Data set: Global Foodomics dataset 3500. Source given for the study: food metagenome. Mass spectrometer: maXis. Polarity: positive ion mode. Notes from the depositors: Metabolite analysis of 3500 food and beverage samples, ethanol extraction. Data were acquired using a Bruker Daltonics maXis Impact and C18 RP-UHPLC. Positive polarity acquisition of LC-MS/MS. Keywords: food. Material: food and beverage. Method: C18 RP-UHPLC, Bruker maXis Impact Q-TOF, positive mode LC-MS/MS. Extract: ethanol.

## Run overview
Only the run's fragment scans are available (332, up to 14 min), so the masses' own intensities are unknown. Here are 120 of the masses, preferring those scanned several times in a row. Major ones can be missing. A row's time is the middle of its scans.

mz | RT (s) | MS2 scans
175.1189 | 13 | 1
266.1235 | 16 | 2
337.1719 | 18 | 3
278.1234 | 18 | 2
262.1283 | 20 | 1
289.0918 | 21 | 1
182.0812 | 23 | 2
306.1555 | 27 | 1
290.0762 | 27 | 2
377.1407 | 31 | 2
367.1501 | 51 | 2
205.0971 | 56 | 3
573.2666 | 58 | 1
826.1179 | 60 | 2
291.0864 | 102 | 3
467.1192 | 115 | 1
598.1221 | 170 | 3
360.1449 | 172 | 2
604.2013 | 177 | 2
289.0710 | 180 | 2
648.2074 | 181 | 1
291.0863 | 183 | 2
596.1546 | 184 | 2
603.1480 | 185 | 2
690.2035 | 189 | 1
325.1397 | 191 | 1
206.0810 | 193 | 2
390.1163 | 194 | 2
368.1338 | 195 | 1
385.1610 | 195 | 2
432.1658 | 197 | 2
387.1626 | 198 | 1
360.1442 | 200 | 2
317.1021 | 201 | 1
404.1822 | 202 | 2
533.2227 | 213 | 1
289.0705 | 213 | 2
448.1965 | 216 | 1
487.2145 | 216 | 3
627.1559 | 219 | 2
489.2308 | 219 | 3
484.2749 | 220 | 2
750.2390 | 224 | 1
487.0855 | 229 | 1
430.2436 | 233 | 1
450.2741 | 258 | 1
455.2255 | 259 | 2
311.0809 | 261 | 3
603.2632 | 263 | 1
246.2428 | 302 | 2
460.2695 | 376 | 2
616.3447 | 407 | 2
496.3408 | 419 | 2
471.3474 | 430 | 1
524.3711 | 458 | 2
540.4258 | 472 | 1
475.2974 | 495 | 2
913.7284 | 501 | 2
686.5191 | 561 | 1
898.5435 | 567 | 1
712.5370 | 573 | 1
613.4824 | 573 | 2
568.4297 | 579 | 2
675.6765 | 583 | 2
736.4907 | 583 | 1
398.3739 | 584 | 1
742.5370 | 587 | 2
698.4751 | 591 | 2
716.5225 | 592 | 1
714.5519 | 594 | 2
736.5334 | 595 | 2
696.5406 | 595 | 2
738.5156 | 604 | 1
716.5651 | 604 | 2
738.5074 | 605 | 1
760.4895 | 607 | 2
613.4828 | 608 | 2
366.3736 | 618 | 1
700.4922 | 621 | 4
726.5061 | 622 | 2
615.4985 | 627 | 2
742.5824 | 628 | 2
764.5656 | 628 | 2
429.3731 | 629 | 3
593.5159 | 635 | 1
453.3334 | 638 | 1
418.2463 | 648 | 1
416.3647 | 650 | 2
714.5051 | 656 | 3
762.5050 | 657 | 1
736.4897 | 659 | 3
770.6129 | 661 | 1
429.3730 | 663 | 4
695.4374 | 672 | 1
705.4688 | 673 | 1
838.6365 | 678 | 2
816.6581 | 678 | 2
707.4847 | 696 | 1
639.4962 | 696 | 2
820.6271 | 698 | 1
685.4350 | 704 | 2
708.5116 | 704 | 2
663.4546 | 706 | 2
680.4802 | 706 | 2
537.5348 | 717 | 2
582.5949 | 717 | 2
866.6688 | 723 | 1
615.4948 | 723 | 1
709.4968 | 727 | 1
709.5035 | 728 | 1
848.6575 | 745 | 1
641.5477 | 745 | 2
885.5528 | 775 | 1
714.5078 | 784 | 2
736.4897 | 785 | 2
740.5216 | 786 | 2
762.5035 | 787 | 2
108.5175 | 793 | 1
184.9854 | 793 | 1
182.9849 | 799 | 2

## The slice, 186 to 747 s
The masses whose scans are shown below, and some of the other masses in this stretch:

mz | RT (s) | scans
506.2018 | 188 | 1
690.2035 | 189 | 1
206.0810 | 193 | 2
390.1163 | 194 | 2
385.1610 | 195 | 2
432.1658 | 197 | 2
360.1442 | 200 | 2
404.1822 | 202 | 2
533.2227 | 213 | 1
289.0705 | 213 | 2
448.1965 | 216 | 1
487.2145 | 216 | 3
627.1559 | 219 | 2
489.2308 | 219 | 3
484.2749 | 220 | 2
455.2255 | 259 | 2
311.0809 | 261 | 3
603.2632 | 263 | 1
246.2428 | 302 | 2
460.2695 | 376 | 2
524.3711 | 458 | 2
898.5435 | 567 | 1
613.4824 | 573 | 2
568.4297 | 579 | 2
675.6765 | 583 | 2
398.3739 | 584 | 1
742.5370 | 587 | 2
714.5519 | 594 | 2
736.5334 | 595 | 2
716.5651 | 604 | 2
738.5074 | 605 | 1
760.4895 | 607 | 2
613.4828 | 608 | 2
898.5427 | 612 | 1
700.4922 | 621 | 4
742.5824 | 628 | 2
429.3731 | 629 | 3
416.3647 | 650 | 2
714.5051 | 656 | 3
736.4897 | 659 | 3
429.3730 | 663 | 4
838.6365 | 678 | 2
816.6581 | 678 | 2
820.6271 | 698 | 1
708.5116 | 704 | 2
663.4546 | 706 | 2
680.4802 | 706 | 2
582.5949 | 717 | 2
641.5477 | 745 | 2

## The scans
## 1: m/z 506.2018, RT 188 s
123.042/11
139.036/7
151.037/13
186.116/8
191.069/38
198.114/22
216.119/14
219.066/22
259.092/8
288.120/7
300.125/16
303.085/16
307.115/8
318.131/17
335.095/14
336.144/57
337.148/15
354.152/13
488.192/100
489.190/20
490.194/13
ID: Likely formula C25H31NO10 ([M+H]+, ion C25H32NO10+). (p = 0.82).
Peak assignments:
- 488.192 = C25H30NO9+
- 336.144 = C17H22NO6+
- 335.095 = C13H19O10+
- 318.131 = C14H22O8+•
- 303.085 = C16H15O6+
- 219.066 = C12H11O4+

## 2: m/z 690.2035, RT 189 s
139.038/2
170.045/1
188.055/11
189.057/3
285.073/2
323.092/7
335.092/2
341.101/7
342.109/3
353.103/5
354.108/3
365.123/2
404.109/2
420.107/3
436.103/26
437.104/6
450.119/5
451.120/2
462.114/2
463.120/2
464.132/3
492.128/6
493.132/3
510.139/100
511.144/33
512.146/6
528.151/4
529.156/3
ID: Tentative composition C32H36NO16+. (p = 0.80).
Peak assignments:
- 510.139 = C26H24NO10+
- 492.128 = C26H22NO9+
- 450.119 = C24H20NO8+
- 436.103 = C23H18NO8+
- 341.101 = C19H17O6+
- 323.092 = C19H15O5+
- 188.055 = C7H10NO5+

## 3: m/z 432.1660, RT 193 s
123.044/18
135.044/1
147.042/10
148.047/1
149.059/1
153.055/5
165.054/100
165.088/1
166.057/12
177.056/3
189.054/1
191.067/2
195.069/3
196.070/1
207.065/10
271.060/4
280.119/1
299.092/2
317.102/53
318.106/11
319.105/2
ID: Tentative composition C22H26NO8+. (p = 0.81).
Peak assignments:
- 317.102 = C17H17O6+
- 271.060 = C15H11O5+
- 207.065 = C11H11O4+
- 165.054 = C9H9O3+
- 153.055 = C8H9O3+
- 123.044 = C7H7O2+

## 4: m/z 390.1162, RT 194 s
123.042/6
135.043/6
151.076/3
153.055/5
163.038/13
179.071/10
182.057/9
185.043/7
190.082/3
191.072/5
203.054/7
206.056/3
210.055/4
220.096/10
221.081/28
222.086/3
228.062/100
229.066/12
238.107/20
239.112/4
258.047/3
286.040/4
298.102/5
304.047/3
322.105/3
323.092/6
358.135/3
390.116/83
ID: Likely formula C17H21NO8 ([M+Na]+, ion C17H21NNaO8+). A better scan would help confirm this. (p = 0.91).
Peak assignments:
- 390.116 = precursor
- 238.107 = C12H16NO4+
- 228.062 = C11H11NNaO3+
- 221.081 = C12H13O4+
- 220.096 = C12H14NO3+
- 210.055 = C13H8NO2+
- 185.043 = C6H10NaO5+
- 182.057 = C10H9NNaO+
- 179.071 = C10H11O3+
- 163.038 = C9H7O3+
- 153.055 = C8H9O3+
- 135.043 = C8H7O2+
- 123.042 = C5H8NaO2+

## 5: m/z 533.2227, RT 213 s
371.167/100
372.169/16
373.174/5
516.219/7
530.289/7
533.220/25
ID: Tentative composition C27H34NO10+. The selected precursor is its M+1 isotope peak.

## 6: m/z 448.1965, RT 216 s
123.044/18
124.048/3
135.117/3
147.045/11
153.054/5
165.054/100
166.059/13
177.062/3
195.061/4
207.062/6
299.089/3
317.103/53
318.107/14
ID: Tentative composition C23H30NO8+. (p = 0.53).
Peak assignments:
- 317.103 = C17H17O6+
- 165.054 = C9H9O3+
- 153.054 = C8H9O3+
- 123.044 = C7H7O2+

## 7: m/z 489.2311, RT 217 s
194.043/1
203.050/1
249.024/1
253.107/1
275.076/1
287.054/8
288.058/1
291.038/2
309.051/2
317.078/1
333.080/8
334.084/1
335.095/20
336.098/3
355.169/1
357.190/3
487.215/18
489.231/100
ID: Likely formula C21H38O11 ([M+Na]+, ion C21H38NaO11+).

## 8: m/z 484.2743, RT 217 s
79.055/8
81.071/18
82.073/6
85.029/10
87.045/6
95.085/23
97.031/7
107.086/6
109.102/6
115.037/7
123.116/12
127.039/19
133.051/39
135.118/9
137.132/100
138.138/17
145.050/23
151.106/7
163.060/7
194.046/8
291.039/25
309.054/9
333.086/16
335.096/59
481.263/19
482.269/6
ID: Comes out with scan 7, and together they fit one molecule, C21H38O11, as [M+Na]+ there and [M+NH4]+ here. So this ion is probably C21H42NO11+.
Peak assignments:
- 163.060 = C6H11O5+
- 145.050 = C6H9O4+
- 137.132 = C10H17+
- 127.039 = C6H7O3+
- 123.116 = C9H15+
- 109.102 = C8H13+
- 107.086 = C8H11+
- 95.085 = C7H11+
- 85.029 = C4H5O2+
- 81.071 = C6H9+
- 79.055 = C6H7+

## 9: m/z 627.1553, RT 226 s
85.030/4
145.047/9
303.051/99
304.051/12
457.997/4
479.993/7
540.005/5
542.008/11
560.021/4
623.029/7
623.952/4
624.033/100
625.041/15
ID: Ion formula C27H31O17+; adduct and structure open. A better scan would help confirm this. Some main peaks are unassigned, so the spectrum may be mixed.

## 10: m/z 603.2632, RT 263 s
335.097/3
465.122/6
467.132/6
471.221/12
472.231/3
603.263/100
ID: Likely formula C26H44O14 ([M+Na]+, ion C26H44NaO14+). (p = 0.89).
Ranked candidates for C26H44O14 [M+Na]+:
- 0.08 CC(C)=CCCC(C)=CCOC1OC(COC2OCC(O)(CO)C2O)C(O)C(O)C1OC1OCC(O)C(O)C1O
- 0.06 C=CC(C)(CCC=C(C)C)OC1OC(COC2OC(COC3OCC(O)C(O)C3O)C(O)C2O)C(O)C(O)C1O (in silico)
- 0.86 not listed
Peak assignments:
- 603.263 = precursor
- 472.231 = C23H36O10+•
- 335.097 = C13H19O10+

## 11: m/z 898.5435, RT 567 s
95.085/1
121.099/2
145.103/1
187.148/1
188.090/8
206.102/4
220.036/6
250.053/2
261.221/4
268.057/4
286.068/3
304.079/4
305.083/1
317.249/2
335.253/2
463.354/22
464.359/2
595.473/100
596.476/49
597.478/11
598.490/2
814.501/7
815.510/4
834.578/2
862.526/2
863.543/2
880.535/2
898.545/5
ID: Likely the lipid PI 38:7 (C47H77O13P, [M+NH4]+). (p = 0.80).
Peak assignments:
- 898.545 = precursor
- 814.501 = C46H73NO9P+
- 595.473 = C39H63O4+
- 463.354 = C25H52O5P+
- 261.221 = C18H29O+
- 220.036 = C7H11NO5P+

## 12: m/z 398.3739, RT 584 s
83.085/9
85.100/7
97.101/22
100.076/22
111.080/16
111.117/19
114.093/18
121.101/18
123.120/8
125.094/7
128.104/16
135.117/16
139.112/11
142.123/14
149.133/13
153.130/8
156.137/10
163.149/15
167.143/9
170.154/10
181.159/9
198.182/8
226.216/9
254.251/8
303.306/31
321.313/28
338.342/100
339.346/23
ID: Small ions: 170.154 C10H20NO+, 142.123 C8H16NO+, 135.117 C10H15+, 121.101 C9H13+, 111.117 C8H15+, 111.080 C7H11O+, 100.076 C5H10NO+, 97.101 C7H13+, 85.100 C6H13+, 83.085 C6H11+. Tentative formulas, best first: C23H48N3O2+ 0.25.

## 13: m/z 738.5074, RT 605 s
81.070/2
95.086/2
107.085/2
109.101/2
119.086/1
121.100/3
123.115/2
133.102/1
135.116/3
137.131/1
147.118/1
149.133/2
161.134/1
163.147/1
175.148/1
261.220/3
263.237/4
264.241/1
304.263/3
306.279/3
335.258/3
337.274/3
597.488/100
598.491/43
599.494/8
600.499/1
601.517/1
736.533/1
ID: phosphatidylethanolamine; PE 36:5; C41H72NO8P; [M+H]+. Only the total of carbons and double bonds is known.
Peak assignments:
- 597.488 = C39H65O4+
- 263.237 = C18H31O+

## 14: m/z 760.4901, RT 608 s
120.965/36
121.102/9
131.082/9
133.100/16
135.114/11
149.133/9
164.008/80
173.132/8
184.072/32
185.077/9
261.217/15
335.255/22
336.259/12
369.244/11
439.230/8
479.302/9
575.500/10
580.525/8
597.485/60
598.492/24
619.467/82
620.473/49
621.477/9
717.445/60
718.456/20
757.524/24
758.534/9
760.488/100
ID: Elutes with scan 13, and the two masses fit one molecule, C41H72NO8P, as [M+H]+ there and [M+Na]+ here. So this ion is probably C41H72NNaO8P+.

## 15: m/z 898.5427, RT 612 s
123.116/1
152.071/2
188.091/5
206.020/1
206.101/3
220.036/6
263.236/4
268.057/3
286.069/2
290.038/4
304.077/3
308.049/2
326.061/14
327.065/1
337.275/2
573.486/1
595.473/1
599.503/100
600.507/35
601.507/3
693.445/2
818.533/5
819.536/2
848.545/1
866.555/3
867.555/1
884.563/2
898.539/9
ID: Tentative composition C45H82NNaO13P+. Another ion of the same compound would help confirm this. (p = 0.52).
Peak assignments:
- 898.539 = precursor
- 818.533 = C44H78NNaO9P+
- 599.503 = C39H67O4+
- 263.236 = C18H31O+
- 188.091 = C8H14NO4+

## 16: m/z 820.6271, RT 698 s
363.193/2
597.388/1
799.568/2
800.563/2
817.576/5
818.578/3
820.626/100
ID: Tentative composition C46H87NNaO9+. Another ion of the same compound would help confirm this.

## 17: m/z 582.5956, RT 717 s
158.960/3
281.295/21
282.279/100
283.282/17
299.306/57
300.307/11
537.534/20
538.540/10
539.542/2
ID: [M+NH4]+ of C36H72N2O2; probably N-[2-(hexadecanoylamino)ethyl]octadecanamide, CCCCCCCCCCCCCCCCCC(=O)NCCNC(=O)CCCCCCCCCCCCCCC or a near isomer. (p = 0.72).
Peak assignments:
- 537.534 = C34H69N2O2+
- 299.306 = C18H39N2O+
- 282.279 = C18H36NO+
- 281.295 = C18H37N2+

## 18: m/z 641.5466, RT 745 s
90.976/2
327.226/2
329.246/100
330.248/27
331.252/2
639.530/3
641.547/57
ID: Tentative composition C37H73N2O6+. Another ion of the same compound would help confirm this. (p = 0.50).
Peak assignments:
- 641.547 = precursor
- 329.246 = C22H33O2+

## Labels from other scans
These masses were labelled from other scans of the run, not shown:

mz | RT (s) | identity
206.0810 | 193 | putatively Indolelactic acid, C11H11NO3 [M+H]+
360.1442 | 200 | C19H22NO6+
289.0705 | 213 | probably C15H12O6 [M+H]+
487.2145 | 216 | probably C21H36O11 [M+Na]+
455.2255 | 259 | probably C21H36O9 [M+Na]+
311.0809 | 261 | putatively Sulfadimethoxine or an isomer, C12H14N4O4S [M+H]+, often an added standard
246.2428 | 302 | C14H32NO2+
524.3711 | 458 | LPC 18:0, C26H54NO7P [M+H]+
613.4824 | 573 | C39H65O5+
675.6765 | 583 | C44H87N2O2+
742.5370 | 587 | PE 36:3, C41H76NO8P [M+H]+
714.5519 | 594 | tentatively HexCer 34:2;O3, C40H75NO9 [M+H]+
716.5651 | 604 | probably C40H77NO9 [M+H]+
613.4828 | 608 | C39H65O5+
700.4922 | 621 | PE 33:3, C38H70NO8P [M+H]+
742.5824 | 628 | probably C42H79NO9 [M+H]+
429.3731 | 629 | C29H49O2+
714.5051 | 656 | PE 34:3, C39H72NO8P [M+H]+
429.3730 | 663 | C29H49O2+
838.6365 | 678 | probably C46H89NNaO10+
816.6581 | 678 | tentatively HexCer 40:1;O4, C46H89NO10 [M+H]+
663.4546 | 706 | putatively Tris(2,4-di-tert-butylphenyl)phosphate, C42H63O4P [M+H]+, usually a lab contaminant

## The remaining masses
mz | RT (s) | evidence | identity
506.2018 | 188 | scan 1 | probably C25H31NO10 [M+H]+
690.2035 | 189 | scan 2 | tentatively C32H36NO16+
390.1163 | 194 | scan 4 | probably C17H21NO8 [M+Na]+
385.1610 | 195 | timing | probably [M+NH4]+ of the molecule that gives 390.1163 (C17H21NO8)
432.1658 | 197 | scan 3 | tentatively C22H26NO8+
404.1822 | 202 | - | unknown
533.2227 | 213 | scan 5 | perhaps an isotope peak of C27H34NO10+
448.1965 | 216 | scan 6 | tentatively C23H30NO8+
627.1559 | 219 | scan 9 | probably C27H31O17+ (the spectrum may be mixed)
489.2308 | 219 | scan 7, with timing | probably [M+Na]+ of the molecule that gives 484.2749 (C21H38O11)
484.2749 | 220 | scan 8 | probably C21H38O11 [M+NH4]+
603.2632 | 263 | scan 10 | probably C26H44O14 [M+Na]+
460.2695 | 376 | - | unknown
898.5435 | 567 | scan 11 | likely PI 38:7, C47H77O13P [M+NH4]+
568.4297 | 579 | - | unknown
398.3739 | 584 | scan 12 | unknown
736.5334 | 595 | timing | probably [M+Na]+ of the molecule that gives 714.5519 (tentatively HexCer 34:2;O3)
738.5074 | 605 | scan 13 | PE 36:5, C41H72NO8P [M+H]+
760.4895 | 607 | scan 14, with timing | probably [M+Na]+ of the molecule that gives 738.5074 (PE 36:5)
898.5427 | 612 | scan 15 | tentatively C45H82NNaO13P+
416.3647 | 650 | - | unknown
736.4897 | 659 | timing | probably [M+Na]+ of the molecule that gives 714.5051 (PE 34:3)
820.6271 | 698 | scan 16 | tentatively C46H87NNaO9+
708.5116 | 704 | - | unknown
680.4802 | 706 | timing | probably [M+NH4]+ of the molecule that gives 663.4546 (putatively Tris(2,4-di-tert-butylphenyl)phosphate), usually a lab contaminant
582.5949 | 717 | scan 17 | likely N-[2-(hexadecanoylamino)ethyl]octadecanamide or an isomer, C36H72N2O2 [M+NH4]+, usually a lab contaminant
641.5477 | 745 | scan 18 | tentatively C37H73N2O6+

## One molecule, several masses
- At 194 s, 2 masses probably come from one molecule, C17H21NO8: 390.1163 [M+Na]+ and 385.1610 [M+NH4]+.
- At 220 s, 2 masses probably come from one molecule, C21H38O11: 484.2749 [M+NH4]+ and 489.2308 [M+Na]+.
- At 594 s, 2 masses probably come from one molecule, tentatively HexCer 34:2;O3 (C40H75NO9): 714.5519 [M+H]+ and 736.5334 [M+Na]+.
- At 605 s, 2 masses probably come from one molecule, PE 36:5 (C41H72NO8P): 738.5074 [M+H]+ and 760.4895 [M+Na]+.
- At 656 s, 2 masses probably come from one molecule, PE 34:3 (C39H72NO8P): 714.5051 [M+H]+ and 736.4897 [M+Na]+.
- At 706 s, 2 masses probably come from one molecule, putatively Tris(2,4-di-tert-butylphenyl)phosphate (C42H63O4P), usually a lab contaminant: 663.4546 [M+H]+ and 680.4802 [M+NH4]+.